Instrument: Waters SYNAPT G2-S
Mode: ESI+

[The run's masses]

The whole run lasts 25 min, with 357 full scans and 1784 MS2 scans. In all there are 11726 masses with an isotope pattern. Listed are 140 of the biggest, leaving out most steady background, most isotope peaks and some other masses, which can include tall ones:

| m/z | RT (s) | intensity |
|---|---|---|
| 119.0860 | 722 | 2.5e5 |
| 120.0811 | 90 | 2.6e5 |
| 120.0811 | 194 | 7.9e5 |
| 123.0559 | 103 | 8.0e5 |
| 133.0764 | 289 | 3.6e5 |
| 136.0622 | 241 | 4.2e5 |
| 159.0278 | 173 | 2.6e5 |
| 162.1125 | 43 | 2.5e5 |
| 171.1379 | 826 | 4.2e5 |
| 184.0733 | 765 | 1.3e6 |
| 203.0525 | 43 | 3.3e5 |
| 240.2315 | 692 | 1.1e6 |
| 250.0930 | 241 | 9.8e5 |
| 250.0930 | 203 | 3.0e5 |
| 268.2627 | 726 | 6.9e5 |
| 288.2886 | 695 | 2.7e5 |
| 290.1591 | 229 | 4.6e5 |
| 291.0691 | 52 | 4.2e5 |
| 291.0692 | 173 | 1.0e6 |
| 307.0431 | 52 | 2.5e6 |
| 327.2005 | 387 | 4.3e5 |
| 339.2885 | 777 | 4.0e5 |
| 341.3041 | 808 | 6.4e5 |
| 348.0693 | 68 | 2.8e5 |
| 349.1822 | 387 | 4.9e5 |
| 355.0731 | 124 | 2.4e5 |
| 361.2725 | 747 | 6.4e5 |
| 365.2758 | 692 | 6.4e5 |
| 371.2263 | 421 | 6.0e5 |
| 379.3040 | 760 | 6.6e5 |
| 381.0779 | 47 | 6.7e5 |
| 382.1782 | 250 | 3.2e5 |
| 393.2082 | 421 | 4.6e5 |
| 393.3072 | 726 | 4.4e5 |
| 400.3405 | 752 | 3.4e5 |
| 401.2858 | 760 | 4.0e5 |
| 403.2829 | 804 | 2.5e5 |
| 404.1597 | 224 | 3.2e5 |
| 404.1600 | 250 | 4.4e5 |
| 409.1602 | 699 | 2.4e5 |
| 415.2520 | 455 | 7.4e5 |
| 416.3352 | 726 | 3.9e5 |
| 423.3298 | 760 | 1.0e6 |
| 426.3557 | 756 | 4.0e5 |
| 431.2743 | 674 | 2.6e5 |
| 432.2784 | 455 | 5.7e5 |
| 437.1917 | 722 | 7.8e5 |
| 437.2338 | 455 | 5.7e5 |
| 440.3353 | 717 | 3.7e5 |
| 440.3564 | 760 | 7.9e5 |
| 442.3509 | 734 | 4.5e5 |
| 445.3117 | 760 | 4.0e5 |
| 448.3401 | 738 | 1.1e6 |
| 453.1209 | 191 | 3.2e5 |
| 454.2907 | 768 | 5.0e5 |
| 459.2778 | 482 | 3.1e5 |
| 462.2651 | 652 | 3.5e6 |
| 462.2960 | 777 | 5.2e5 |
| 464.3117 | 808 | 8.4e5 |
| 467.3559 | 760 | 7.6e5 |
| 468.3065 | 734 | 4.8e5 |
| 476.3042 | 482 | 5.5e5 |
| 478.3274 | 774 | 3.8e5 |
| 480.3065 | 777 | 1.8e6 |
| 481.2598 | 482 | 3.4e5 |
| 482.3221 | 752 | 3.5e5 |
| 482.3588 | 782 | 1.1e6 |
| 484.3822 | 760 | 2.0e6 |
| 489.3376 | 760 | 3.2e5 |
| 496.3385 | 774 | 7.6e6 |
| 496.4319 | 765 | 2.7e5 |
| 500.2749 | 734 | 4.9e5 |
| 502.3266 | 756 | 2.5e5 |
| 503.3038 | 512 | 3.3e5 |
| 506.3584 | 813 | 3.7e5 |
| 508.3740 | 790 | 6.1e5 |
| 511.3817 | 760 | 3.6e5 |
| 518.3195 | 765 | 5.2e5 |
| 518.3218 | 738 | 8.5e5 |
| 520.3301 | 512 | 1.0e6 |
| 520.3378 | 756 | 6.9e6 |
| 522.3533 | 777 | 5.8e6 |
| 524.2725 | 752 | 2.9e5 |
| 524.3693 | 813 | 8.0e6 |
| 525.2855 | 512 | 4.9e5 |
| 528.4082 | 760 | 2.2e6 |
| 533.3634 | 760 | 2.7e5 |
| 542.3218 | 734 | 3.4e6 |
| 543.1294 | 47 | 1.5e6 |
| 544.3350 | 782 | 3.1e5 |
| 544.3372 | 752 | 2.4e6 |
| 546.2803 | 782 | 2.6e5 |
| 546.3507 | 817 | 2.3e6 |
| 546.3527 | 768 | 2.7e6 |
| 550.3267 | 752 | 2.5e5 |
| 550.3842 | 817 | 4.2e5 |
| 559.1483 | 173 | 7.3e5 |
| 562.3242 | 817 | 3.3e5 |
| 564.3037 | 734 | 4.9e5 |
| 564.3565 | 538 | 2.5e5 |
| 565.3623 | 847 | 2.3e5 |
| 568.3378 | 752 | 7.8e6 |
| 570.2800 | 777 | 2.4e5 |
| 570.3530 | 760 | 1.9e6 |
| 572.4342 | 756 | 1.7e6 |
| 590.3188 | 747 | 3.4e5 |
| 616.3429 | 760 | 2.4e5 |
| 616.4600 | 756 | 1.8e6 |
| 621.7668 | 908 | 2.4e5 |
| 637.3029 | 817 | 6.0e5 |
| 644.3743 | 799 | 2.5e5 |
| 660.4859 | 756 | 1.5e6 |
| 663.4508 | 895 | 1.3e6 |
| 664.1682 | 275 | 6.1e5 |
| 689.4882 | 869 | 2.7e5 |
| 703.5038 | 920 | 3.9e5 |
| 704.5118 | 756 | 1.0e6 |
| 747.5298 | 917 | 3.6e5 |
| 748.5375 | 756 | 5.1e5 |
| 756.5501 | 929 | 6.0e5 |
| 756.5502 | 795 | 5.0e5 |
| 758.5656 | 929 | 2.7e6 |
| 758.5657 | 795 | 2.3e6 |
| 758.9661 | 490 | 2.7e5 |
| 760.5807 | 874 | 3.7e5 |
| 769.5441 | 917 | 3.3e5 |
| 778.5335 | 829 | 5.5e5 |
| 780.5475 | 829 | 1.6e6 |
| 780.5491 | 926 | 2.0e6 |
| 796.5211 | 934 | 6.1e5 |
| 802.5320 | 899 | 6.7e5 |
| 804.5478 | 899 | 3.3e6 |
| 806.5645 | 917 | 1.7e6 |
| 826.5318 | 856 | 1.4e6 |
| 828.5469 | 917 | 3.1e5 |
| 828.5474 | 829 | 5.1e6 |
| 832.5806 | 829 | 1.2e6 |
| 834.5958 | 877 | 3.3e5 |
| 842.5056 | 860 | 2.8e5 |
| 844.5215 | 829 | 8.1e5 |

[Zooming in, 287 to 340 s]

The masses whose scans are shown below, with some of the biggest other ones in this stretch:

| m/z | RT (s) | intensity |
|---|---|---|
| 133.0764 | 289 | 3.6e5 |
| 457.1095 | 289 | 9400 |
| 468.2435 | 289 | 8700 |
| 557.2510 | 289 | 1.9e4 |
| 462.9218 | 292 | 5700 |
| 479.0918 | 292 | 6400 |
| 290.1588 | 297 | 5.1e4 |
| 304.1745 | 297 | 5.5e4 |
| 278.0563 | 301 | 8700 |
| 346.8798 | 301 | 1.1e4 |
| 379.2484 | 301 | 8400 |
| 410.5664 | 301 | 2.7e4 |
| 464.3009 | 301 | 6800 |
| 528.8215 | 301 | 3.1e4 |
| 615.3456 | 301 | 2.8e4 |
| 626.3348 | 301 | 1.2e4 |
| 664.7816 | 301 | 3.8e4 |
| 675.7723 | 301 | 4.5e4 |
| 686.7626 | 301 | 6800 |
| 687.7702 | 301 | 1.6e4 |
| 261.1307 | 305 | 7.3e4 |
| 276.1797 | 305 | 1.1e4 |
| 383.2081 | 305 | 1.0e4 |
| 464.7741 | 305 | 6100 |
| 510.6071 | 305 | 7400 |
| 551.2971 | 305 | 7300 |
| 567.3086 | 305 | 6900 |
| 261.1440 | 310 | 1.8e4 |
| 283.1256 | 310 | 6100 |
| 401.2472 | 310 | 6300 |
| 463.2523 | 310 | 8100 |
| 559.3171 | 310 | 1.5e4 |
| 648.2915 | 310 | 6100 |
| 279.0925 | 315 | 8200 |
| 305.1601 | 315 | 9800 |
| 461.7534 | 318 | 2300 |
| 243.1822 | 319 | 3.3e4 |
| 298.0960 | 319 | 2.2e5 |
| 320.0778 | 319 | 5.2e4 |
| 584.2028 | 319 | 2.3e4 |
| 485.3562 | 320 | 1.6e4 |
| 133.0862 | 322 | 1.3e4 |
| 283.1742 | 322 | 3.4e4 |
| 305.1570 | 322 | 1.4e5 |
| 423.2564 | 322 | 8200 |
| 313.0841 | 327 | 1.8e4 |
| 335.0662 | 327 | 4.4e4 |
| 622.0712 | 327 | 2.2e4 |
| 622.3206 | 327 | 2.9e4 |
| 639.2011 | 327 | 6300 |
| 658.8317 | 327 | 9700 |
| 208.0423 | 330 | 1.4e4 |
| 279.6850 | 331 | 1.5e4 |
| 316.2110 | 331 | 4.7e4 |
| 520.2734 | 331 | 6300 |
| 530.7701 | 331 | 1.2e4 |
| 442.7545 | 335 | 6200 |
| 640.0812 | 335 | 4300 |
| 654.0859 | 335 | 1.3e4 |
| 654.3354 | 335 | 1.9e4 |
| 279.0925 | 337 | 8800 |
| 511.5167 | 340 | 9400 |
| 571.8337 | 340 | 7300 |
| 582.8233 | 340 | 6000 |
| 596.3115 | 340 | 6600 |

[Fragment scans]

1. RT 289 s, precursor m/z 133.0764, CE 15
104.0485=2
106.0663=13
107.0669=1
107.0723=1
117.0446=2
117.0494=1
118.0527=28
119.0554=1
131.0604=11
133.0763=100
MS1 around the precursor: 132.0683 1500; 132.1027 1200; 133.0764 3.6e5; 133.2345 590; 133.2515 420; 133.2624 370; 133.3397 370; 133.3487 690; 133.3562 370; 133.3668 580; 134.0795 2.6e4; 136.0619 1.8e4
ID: Losses from the precursor: HCN to 106.0663. Fragments with one fitting formula: 131.0604 C8H7N2+, 117.0446 C7H5N2+.

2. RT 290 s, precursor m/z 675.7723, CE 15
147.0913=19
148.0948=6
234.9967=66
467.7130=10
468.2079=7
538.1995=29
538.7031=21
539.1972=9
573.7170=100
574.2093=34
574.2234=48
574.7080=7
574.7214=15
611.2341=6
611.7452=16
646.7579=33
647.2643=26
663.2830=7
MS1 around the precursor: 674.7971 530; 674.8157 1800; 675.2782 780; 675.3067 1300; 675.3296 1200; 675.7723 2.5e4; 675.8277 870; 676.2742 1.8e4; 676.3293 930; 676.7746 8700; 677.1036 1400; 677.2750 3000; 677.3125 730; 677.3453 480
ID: Reads as multiply charged ion. Another ion of the same compound would help confirm this. The spectrum may be mixed.

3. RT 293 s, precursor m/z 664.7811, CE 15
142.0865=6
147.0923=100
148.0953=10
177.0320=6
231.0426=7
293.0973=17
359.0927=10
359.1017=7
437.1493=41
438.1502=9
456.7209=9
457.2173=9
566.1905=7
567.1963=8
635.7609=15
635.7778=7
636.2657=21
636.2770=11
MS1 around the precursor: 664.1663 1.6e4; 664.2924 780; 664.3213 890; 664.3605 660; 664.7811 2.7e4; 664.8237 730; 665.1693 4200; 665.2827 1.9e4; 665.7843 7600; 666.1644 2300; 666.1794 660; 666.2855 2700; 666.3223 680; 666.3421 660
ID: Reads as multiply charged ion. Another ion of the same compound would help confirm this. The spectrum may be mixed.

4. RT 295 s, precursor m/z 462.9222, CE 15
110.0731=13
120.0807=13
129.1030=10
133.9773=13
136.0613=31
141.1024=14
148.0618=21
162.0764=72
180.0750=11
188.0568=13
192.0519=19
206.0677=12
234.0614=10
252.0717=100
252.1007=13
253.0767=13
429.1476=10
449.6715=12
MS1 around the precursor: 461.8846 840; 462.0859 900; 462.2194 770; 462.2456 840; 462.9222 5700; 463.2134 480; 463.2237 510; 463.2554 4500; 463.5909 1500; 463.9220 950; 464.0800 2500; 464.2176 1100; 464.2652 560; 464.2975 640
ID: Fragments with one fitting formula: 148.0618 C6H6N5+, 141.1024 C7H13N2O+, 129.1030 C6H13N2O+, 120.0807 C8H10N+. The spectrum may be mixed.

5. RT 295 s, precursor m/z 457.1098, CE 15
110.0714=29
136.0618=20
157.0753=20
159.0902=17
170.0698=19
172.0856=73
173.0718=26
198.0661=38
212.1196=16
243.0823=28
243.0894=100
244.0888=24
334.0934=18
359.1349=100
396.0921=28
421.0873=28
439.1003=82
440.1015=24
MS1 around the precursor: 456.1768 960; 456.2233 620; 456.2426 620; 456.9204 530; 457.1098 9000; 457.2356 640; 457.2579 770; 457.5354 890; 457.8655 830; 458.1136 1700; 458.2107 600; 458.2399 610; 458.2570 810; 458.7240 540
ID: Tentatively flavin mononucleotide, Cc1cc2nc3c(O)nc(=O)nc-3n(CC(O)C(O)C(O)COP(=O)(O)O)c2cc1C (C17H21N4O9P, [M+H]+). Class: Pteridines and derivatives. The spectrum may be mixed.
Annotated peaks:
  m/z 110.0714 C5H8N3+
  m/z 157.0753 C10H9N2+
  m/z 170.0698 C3H13N3O3P+
  m/z 172.0856 C3H15N3O3P+
  m/z 198.0661 C11H8N3O+
  m/z 243.0894 C10H16N2O3P+
  m/z 359.1349 C17H19N4O5+ loss of H3PO4
  m/z 439.1003 C17H20N4O8P+ loss of H2O
Structure candidates for C17H21N4O9P [M+H]+, most likely first:
  flavin mononucleotide, Cc1cc2nc3c(O)nc(=O)nc-3n(CC(O)C(O)C(O)COP(=O)(O)O)c2cc1C 68%
  Cc1ccc2c(nc3c(=O)[nH]c(=O)nc-3n2CC(O)C(O)C(O)COP(=O)(O)O)c1C 11%
  Cc1cc2nc3c(=O)[nH]c(=O)nc-3n(CC(O)C(OP(=O)(O)O)C(O)CO)c2cc1C 8%
  Cc1cc2nc3c(=O)[nH]c(=O)nc-3n(CC(O)C(O)C(CO)OP(=O)(O)O)c2cc1C 6%
  Cc1cc2nc3c(=O)n(P(=O)(O)O)c(=O)nc-3n(CC(O)C(O)C(O)CO)c2cc1C 3%
  something else 4%

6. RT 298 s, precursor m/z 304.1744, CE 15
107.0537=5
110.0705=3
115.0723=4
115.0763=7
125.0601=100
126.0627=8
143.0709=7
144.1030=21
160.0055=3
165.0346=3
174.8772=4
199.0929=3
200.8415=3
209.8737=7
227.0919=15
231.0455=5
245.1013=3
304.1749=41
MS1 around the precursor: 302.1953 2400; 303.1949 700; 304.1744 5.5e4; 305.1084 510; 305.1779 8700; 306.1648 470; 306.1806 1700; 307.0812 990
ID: Ion formula probably C14H26NO6+. This spectrum alone may not be enough to confirm it.
Annotated peaks:
  m/z 115.0763 C6H11O2+
  m/z 125.0601 C7H9O2+
  m/z 143.0709 C7H11O3+
  m/z 144.1030 C7H14NO2+
  m/z 227.0919 C11H15O5+
  m/z 304.1749 C14H26NO6+ precursor
Structure candidates for C14H25NO6 [M+H]+, most likely first:
  CC(O)C(NC(=O)CCCCCCCCC(=O)O)C(=O)O (in silico) 11%
  something else 89%

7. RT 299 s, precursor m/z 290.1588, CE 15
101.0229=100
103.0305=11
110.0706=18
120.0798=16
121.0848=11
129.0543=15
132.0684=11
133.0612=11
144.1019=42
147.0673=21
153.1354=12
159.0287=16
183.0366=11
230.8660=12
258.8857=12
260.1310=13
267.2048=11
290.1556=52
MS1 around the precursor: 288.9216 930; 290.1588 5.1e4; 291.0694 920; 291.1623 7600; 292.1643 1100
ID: Ion formula probably C13H24NO6+. This scan alone may not settle the call.
Annotated peaks:
  m/z 101.0229 C4H5O3+
  m/z 129.0543 C6H9O3+
  m/z 144.1019 C7H14NO2+
  m/z 147.0673 C9H9NO+•
  m/z 159.0287 C6H7O5+

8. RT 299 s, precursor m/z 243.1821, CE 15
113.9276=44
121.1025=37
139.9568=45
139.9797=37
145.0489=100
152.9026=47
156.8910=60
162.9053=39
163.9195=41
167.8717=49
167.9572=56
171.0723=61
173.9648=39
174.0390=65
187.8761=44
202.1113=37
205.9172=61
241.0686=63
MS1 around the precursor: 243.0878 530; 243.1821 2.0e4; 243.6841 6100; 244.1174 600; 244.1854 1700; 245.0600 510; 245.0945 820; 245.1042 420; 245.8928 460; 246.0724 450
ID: No confident match or formula.

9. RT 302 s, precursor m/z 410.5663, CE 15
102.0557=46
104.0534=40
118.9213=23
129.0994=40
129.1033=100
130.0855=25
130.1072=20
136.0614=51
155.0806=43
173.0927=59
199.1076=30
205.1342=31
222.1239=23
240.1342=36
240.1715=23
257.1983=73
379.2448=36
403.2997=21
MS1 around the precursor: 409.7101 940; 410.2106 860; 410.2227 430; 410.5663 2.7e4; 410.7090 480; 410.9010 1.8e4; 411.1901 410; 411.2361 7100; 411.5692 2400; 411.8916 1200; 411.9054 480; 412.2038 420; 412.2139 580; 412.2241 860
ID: Reads as multiply charged ion. Another ion of the same compound would help confirm this. The spectrum may be mixed.

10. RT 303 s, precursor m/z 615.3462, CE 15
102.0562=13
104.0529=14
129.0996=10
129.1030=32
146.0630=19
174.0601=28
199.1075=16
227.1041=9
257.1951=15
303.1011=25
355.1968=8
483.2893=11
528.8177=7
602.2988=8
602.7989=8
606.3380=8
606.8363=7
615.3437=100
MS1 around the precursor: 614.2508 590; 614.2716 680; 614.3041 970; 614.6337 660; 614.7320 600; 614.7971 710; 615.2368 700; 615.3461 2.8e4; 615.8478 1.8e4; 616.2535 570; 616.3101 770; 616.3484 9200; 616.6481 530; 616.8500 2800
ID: Reads as multiply charged ion. Another ion of the same compound would help confirm this. The spectrum may be mixed.

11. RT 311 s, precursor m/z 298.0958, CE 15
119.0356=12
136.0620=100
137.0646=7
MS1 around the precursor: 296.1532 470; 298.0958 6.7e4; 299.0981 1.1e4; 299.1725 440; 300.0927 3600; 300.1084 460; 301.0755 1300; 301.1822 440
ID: Likely 5'-methylthioadenosine, CSCC1OC(n2cnc3c(N)ncnc32)C(O)C1O (C11H15N5O3S, [M+H]+).
Annotated peaks:
  m/z 119.0356 C5H3N4+
  m/z 136.0620 C5H6N5+ protonated adenine
Structure candidates for C11H15N5O3S [M+H]+, most likely first:
  5'-methylthioadenosine, CSCC1OC(n2cnc3c(N)ncnc32)C(O)C1O 73%
  something else 27%

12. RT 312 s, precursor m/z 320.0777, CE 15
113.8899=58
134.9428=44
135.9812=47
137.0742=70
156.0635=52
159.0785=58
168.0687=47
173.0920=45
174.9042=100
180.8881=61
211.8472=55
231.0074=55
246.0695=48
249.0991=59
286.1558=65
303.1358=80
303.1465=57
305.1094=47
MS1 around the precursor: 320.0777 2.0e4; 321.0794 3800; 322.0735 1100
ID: Appears at about the same time as scan 11, and together they fit one molecule, C11H15N5O3S, as [M+H]+ there and [M+Na]+ here. So this ion is probably C11H15N5NaO3S+.

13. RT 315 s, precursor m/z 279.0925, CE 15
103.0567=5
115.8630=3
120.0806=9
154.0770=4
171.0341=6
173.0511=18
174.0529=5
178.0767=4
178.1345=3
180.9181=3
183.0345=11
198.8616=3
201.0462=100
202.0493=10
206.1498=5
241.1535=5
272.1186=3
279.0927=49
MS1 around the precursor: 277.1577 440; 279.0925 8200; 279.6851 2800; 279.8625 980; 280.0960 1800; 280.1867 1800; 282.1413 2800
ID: Tentatively Triphenylphosphine oxide, O=P(c1ccccc1)(c1ccccc1)c1ccccc1 (C18H15OP, [M+H]+). Class: Benzene and substituted derivatives. This scan alone may not settle the call.
Annotated peaks:
  m/z 201.0462 C12H10OP+ loss of C6H6
  m/z 279.0927 C18H16OP+ precursor
Structure candidates for C18H15OP [M+H]+, most likely first:
  Triphenylphosphine oxide, O=P(c1ccccc1)(c1ccccc1)c1ccccc1 70%
  something else 30%

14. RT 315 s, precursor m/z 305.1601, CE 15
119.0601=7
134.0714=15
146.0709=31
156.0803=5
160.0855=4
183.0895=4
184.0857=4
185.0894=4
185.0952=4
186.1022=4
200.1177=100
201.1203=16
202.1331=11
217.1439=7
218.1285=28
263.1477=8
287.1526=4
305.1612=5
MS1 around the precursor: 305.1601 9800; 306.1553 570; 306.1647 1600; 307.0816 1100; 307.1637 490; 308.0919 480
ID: Formula candidates: C15H21N4O3+ 0.31. Fragments with one fitting formula: 146.0709 C8H8N3+, 134.0714 C7H8N3+, 119.0601 C7H7N2+.

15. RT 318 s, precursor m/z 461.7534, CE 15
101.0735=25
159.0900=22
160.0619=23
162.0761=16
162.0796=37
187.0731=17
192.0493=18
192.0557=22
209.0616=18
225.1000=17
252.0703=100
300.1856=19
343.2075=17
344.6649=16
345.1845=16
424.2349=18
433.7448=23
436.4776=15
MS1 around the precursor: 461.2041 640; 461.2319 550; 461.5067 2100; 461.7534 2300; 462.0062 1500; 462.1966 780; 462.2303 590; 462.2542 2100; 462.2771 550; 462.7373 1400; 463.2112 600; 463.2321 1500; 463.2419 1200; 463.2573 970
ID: Fragments with one fitting formula: 160.0619 C7H6N5+. The spectrum may be mixed.

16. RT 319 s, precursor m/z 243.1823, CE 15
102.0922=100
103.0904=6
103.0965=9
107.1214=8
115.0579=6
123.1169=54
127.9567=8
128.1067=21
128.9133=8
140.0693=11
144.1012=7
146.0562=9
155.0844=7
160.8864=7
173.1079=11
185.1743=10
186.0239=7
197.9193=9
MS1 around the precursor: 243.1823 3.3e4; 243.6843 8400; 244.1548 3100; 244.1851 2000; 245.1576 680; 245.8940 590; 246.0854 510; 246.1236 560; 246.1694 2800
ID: Fragments with one fitting formula: 123.1169 C9H15+, 102.0922 C5H12NO+.

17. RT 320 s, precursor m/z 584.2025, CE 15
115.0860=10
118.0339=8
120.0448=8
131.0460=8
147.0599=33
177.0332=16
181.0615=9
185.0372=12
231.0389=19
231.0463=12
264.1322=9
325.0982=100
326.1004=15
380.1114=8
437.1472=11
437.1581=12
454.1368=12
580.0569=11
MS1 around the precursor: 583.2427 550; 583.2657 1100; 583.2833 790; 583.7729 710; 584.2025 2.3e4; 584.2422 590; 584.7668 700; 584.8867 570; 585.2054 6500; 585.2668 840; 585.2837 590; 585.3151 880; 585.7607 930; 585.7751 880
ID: Likely formula C21H37N5O10S2 ([M+H]+, ion C21H38N5O10S2+). This scan alone may not settle the call.
Annotated peaks:
  m/z 115.0860 C5H11N2O+
  m/z 120.0448 C7H6NO+
  m/z 131.0460 C4H7N2O3+
  m/z 181.0615 C8H9N2O3+
  m/z 185.0372 C7H9N2O2S+
  m/z 264.1322 C9H22N5S2+
  m/z 437.1581 C17H29N2O9S+
  m/z 454.1368 C15H26N4O10S+•
Structure candidates for C21H37N5O10S2 [M+H]+, most likely first:
  CC(C)(CO)C(O)C(=O)NCCC(=O)NCCSSCC(NC(=O)CCC(N)C(=O)O)C(=O)NCC(=O)O (in silico) 16%
  something else 84%

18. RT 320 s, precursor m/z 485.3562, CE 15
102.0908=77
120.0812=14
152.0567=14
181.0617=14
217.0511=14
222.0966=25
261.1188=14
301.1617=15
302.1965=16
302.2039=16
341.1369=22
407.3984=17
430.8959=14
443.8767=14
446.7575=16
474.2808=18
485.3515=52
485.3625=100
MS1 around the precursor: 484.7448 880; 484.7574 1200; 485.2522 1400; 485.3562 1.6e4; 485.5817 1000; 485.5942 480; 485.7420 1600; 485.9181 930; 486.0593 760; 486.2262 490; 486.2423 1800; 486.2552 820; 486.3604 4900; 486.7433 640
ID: Ion formula probably C26H49N2O6+. This spectrum alone may not be enough to confirm it. The spectrum may be mixed.

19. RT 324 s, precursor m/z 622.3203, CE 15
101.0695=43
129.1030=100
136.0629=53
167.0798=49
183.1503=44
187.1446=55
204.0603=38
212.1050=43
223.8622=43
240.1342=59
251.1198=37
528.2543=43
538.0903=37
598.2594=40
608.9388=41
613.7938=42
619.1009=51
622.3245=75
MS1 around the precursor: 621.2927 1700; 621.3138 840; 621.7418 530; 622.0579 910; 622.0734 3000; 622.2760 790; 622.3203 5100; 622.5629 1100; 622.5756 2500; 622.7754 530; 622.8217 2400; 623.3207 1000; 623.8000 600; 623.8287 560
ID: Reads as multiply charged ion. Another ion of the same compound would help confirm this. The spectrum may be mixed.

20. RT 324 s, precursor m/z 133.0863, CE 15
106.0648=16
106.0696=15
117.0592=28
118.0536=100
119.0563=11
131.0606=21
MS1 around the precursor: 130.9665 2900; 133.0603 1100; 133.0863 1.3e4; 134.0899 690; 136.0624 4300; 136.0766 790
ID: Unknown.

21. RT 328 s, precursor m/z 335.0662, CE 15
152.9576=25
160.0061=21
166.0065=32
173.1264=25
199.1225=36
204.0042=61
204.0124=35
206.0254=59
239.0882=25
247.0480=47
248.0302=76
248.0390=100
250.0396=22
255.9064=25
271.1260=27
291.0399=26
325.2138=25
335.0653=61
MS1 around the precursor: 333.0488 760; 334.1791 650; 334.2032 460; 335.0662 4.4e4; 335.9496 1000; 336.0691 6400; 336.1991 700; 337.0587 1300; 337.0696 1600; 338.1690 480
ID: Ion formula probably C13H16N2NaO5S+.

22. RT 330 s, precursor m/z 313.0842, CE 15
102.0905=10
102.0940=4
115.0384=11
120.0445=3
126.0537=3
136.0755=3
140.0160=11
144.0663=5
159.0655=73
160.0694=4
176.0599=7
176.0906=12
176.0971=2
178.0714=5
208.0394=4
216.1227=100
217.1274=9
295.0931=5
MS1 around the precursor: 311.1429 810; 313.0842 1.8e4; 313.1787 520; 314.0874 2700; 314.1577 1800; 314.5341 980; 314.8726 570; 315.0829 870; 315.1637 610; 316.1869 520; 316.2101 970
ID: The ion is C13H17N2O5S+. This scan alone may not settle the call.

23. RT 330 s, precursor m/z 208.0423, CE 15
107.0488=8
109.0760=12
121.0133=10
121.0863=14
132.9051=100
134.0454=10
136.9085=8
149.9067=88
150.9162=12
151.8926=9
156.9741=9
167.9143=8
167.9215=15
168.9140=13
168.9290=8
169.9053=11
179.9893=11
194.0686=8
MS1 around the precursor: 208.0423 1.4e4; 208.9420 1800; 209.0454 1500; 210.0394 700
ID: Unknown.

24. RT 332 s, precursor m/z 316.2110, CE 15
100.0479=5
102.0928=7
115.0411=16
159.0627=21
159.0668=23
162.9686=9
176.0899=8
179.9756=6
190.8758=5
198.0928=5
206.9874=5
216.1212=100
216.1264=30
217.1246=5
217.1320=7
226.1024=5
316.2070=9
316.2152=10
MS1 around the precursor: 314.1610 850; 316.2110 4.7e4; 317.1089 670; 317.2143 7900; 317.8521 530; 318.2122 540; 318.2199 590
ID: The ion is C16H30NO5+. This scan alone may not settle the call.

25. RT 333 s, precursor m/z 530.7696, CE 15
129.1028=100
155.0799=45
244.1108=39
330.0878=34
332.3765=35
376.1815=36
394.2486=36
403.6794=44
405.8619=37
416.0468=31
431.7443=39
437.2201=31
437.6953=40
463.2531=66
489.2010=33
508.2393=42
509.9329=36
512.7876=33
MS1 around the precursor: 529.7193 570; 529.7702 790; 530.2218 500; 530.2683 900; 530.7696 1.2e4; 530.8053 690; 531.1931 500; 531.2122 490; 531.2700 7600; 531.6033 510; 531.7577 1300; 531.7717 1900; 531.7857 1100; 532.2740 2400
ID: Fragments with one fitting formula: 129.1028 C6H13N2O+. The spectrum may be mixed.

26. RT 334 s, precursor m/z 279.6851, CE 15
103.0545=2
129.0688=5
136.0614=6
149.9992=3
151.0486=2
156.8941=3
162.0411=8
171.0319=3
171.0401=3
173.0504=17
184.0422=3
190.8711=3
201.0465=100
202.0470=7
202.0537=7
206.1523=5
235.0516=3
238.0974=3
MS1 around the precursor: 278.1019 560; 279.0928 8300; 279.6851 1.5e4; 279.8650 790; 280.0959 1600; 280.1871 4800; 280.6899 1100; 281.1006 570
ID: Reads as multiply charged ion. Another ion of the same compound would help confirm this. The spectrum may be mixed.

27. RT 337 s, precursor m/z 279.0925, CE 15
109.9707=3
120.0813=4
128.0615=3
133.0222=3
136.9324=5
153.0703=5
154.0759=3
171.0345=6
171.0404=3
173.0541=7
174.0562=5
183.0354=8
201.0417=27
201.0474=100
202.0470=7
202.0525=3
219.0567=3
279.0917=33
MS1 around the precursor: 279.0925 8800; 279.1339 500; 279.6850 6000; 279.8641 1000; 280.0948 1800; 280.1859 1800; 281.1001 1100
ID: Tentatively Triphenylphosphine oxide, O=P(c1ccccc1)(c1ccccc1)c1ccccc1 (C18H15OP, [M+H]+). Class: Benzene and substituted derivatives. This scan alone may not settle the call. The spectrum may be mixed.
Annotated peaks:
  m/z 201.0474 C12H10OP+ loss of C6H6
  m/z 279.0917 C18H16OP+ precursor
Structure candidates for C18H15OP [M+H]+, most likely first:
  Triphenylphosphine oxide, O=P(c1ccccc1)(c1ccccc1)c1ccccc1 67%
  something else 33%

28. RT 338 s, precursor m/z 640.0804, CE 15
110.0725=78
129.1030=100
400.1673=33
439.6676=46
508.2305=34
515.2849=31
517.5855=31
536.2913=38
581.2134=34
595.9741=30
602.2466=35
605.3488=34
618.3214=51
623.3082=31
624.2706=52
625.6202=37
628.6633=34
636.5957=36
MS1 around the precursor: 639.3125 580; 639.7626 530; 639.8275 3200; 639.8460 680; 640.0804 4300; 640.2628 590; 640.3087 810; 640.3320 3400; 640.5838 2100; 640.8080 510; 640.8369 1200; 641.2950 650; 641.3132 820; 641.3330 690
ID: Fragments with one fitting formula: 129.1030 C6H13N2O+. The spectrum may be mixed.

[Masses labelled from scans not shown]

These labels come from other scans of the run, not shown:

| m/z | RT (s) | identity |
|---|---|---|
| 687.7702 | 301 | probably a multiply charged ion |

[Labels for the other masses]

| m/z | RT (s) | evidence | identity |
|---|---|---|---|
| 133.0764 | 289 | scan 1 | unlabelled |
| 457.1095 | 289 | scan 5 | tentatively flavin mononucleotide, C17H21N4O9P [M+H]+ (the spectrum may be mixed) |
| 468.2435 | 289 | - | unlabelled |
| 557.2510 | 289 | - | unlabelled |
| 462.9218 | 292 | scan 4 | unlabelled |
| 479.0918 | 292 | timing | probably [M+Na]+ of the molecule that gives 457.1095 (tentatively flavin mononucleotide) |
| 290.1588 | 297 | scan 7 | tentatively C13H24NO6+ |
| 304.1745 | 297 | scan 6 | tentatively C14H26NO6+ |
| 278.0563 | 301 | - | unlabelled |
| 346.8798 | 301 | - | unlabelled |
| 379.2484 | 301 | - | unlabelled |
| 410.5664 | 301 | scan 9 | probably a multiply charged ion |
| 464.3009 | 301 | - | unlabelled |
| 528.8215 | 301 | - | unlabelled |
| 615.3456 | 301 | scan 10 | probably a multiply charged ion |
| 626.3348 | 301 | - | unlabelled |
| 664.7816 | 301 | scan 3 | probably a multiply charged ion |
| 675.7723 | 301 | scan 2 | probably a multiply charged ion |
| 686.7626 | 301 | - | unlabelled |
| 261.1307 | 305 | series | probably a PEG-type polymer or detergent, in a series with steps of C2H4O |
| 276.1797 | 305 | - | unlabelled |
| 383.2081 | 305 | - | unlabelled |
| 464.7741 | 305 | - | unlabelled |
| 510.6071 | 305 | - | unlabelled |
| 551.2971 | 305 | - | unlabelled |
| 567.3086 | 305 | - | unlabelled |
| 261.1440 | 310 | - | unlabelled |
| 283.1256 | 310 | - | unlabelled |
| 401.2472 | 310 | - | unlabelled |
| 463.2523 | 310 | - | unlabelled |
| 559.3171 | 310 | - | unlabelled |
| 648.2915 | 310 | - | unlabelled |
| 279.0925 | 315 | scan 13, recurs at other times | tentatively Triphenylphosphine oxide, C18H15OP [M+H]+, usually a lab contaminant (perhaps background, or a peak's tail) |
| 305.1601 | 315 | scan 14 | unlabelled |
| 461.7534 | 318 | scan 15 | unlabelled |
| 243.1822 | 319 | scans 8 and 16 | unlabelled |
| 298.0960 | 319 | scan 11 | likely 5'-methylthioadenosine, C11H15N5O3S [M+H]+ |
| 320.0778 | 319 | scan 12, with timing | probably [M+Na]+ of the molecule that gives 298.0960 (likely 5'-methylthioadenosine) |
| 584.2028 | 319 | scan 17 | probably C21H37N5O10S2 [M+H]+ |
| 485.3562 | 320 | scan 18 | tentatively C26H49N2O6+ (the spectrum may be mixed) |
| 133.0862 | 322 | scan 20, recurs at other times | unlabelled (perhaps background, or a peak's tail) |
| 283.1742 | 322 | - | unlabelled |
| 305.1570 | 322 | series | probably a PEG-type polymer or detergent, in a series with steps of C2H4O |
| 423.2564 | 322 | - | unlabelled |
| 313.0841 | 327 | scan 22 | probably C13H17N2O5S+ |
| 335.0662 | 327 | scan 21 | tentatively C13H16N2NaO5S+ |
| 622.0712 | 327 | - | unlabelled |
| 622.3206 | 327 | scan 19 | probably a multiply charged ion |
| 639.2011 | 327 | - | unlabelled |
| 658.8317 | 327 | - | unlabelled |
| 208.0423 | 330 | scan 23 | unlabelled |
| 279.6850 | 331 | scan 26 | probably a multiply charged ion |
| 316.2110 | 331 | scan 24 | probably C16H30NO5+ |
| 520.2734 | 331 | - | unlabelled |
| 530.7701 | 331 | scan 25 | unlabelled |
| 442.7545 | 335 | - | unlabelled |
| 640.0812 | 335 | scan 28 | unlabelled |
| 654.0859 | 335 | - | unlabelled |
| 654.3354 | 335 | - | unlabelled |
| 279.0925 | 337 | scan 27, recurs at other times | tentatively Triphenylphosphine oxide, C18H15OP [M+H]+ (the spectrum may be mixed), usually a lab contaminant (perhaps background, or a peak's tail) |
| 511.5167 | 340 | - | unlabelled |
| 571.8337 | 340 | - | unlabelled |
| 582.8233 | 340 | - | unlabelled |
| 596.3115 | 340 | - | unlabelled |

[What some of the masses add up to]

- At 289 s, 2 masses probably come from one molecule, tentatively flavin mononucleotide (C17H21N4O9P): 457.1095 [M+H]+ and 479.0918 [M+Na]+.
- At 319 s, 2 masses probably come from one molecule, likely 5'-methylthioadenosine (C11H15N5O3S): 298.0960 [M+H]+ and 320.0778 [M+Na]+.